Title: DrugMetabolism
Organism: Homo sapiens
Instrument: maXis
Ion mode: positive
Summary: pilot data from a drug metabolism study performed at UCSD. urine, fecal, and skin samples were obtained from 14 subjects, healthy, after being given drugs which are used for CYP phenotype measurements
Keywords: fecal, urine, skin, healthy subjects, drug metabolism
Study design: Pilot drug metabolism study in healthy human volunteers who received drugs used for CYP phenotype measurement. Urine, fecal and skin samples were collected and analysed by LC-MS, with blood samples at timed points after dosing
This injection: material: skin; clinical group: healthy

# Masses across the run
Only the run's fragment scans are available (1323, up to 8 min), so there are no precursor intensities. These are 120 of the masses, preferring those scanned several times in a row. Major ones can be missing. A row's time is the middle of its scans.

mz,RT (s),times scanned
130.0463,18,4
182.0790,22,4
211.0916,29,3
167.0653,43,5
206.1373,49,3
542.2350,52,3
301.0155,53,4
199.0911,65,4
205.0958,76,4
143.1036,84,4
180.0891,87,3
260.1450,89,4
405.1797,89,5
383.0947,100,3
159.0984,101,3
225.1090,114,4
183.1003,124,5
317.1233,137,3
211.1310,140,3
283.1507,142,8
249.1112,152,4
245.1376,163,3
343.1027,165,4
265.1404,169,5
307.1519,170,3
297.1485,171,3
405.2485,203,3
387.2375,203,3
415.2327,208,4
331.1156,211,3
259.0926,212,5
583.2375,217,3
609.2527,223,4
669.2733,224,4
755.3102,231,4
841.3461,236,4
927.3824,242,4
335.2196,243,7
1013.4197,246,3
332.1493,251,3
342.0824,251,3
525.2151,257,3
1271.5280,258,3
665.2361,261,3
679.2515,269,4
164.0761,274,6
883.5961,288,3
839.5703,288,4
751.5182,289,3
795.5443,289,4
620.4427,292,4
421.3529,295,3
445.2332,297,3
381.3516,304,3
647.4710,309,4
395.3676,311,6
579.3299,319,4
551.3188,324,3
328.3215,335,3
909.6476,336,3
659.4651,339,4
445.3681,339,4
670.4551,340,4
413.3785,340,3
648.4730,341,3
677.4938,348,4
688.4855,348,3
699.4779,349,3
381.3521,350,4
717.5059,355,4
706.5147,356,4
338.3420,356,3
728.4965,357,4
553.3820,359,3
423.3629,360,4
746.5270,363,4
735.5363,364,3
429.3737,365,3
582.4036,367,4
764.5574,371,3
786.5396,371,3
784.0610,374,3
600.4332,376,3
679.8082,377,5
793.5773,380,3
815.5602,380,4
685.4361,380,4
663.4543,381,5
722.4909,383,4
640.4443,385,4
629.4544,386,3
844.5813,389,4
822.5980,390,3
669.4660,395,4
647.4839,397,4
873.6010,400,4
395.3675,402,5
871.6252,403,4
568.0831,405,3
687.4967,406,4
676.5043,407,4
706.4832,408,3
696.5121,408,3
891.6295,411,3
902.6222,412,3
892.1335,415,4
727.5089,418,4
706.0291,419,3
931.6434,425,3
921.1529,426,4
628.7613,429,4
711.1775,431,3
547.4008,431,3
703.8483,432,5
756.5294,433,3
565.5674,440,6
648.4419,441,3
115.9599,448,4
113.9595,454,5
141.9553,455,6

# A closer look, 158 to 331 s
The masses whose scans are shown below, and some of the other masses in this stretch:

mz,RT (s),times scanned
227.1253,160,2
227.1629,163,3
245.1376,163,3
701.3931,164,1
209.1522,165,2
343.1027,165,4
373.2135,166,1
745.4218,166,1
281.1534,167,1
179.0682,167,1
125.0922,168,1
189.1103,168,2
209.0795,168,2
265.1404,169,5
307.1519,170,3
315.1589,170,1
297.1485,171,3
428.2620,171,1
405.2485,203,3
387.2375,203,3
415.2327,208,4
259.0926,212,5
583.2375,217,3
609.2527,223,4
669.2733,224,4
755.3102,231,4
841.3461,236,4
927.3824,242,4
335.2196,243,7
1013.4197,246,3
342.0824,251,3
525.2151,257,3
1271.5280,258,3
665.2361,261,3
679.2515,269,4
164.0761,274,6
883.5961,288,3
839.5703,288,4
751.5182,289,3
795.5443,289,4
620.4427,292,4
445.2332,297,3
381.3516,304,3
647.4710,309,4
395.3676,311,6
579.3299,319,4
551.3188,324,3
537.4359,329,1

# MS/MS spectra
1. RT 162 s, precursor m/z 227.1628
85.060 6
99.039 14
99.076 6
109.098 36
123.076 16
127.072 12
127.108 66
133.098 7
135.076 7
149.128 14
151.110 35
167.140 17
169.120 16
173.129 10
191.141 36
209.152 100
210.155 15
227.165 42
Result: Ion C13H23O3+, likely [M+H]+ of C13H22O3; structure open.

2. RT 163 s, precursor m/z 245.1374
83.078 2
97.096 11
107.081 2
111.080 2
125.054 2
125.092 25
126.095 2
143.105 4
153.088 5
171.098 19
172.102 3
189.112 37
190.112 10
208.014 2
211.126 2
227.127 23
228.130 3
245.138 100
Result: Ion formula probably C12H21O5+. A better scan would help confirm this.

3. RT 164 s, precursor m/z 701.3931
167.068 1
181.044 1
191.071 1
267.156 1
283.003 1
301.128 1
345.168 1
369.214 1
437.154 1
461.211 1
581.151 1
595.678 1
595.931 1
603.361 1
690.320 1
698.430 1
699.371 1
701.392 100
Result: Ion formula C30H62NaO16+; adduct and structure open. Another ion of the same compound would help confirm this.

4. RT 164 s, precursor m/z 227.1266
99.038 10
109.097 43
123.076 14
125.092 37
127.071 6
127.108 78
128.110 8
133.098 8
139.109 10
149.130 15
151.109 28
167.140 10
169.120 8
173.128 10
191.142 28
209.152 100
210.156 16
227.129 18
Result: Ion formula probably C12H19O4+. A better scan would help confirm this. Some main peaks are unassigned, so the spectrum may be mixed.

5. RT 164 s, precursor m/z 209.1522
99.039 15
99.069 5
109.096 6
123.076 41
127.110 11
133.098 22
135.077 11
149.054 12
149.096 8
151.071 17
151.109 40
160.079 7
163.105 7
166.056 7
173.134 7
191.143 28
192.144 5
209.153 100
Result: Ion formula C13H21O2+; adduct and structure open. A better scan would help confirm this.

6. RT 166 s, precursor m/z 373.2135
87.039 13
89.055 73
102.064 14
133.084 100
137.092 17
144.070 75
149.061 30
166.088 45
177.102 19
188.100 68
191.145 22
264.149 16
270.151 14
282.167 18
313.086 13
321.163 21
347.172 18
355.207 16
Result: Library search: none. Formula: undetermined. Low-mass fragments fit 102.064 C3H8N3O+.

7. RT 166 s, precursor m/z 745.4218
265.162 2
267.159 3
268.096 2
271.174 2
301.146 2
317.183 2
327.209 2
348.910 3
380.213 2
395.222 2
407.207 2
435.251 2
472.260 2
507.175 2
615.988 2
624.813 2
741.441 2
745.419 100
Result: Ion formula probably C32H66NaO17+. Another ion of the same compound would help confirm this.
Peak assignments: m/z 265.162 C12H25O6+; m/z 267.159 C15H23O4+; m/z 301.146 C11H25O9+; m/z 407.207 C22H31O7+; m/z 435.251 C19H40NaO9+; m/z 745.419 C32H66NaO17+ (precursor)

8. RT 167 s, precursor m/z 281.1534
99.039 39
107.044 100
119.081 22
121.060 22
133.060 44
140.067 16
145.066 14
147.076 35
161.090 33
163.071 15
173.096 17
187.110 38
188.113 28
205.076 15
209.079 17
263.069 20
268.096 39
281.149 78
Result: Ion formula probably C19H21O2+. A better scan would help confirm this. Some main peaks are unassigned, so the spectrum may be mixed.

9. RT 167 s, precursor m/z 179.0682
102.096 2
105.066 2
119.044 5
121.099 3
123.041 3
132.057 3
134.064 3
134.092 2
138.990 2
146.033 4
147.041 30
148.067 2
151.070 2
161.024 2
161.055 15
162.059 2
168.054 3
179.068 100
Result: Ion formula probably C10H11O3+. A better scan would help confirm this.

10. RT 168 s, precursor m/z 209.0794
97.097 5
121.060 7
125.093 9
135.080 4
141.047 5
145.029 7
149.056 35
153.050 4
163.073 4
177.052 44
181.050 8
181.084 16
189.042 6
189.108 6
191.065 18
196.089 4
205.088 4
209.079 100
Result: Ion formula C11H13O4+; adduct and structure open.

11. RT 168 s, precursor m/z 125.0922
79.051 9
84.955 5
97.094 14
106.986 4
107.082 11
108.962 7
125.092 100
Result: Ion formula probably C6H14NaO+. A better scan would help confirm this.

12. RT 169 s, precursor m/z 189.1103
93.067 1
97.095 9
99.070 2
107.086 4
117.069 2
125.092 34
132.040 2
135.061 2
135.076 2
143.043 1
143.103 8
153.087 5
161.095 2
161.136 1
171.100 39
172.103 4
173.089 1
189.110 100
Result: Ion formula C9H17O4+; adduct and structure open. A better scan would help confirm this.

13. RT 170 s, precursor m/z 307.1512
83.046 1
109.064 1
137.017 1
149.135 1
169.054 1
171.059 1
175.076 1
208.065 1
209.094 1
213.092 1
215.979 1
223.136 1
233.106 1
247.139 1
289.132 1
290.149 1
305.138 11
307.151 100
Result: Ion formula probably C15H24NaO5+. A better scan would help confirm this.

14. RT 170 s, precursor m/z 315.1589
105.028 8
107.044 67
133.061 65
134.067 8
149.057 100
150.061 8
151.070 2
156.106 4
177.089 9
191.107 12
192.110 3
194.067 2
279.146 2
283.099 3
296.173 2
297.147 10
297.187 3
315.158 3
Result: Ion formula probably C19H23O4+. A better scan would help confirm this. Some main peaks are unassigned, so the spectrum may be mixed.

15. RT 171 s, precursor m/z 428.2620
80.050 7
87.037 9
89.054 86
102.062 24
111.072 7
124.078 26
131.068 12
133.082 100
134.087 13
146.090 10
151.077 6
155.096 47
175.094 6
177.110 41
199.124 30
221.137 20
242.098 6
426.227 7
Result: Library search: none. Formula: undetermined. Low-mass fragments fit 146.090 C5H12N3O2+, 80.050 C5H6N+.

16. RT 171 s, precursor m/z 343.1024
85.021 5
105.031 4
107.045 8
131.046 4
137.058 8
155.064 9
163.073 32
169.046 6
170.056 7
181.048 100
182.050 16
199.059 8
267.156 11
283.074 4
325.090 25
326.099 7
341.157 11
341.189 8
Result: Ion formula probably C15H19O9+. A better scan would help confirm this.
Peak assignments: m/z 137.058 C8H9O2+; m/z 163.073 C10H11O2+; m/z 181.048 C9H9O4+; m/z 199.059 C9H11O5+; m/z 325.090 C15H17O8+ (H2O lost)

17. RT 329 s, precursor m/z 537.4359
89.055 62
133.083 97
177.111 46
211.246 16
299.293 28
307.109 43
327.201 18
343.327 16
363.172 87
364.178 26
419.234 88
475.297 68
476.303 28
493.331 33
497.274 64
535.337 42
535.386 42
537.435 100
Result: Ion formula C29H61O8+; adduct and structure open. A better scan would help confirm this. Some main peaks are unassigned, so the spectrum may be mixed.

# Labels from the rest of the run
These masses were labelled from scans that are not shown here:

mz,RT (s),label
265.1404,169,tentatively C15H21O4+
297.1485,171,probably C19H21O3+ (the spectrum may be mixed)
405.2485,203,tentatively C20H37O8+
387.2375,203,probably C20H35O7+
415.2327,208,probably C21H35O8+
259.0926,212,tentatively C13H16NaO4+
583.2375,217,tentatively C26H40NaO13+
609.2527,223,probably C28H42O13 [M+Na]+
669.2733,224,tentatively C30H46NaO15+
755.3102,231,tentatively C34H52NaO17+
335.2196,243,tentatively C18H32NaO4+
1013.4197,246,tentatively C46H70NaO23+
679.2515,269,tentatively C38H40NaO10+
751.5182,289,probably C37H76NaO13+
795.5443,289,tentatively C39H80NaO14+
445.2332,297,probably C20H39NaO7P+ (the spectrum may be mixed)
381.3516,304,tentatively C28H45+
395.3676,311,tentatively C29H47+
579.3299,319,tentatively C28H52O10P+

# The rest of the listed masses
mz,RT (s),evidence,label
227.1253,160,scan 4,tentatively C12H19O4+ (the spectrum may be mixed)
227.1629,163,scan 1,probably C13H22O3 [M+H]+
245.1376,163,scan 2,tentatively C12H21O5+
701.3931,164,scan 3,probably C30H62NaO16+
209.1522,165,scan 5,probably C13H21O2+
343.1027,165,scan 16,tentatively C15H19O9+
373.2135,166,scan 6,unlabelled
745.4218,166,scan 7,tentatively C32H66NaO17+
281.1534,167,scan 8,tentatively C19H21O2+ (the spectrum may be mixed)
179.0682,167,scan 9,tentatively C10H11O3+
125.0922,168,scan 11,tentatively C6H14NaO+
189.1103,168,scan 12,probably C9H17O4+
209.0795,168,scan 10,probably C11H13O4+
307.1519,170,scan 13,tentatively C15H24NaO5+
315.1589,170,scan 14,tentatively C19H23O4+ (the spectrum may be mixed)
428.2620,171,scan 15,unlabelled
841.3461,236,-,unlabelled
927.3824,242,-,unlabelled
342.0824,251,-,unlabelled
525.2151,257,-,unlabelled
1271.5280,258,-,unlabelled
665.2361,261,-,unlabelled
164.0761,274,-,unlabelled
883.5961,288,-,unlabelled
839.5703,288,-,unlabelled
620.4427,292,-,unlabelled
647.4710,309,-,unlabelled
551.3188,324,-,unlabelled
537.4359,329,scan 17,probably C29H61O8+ (the spectrum may be mixed)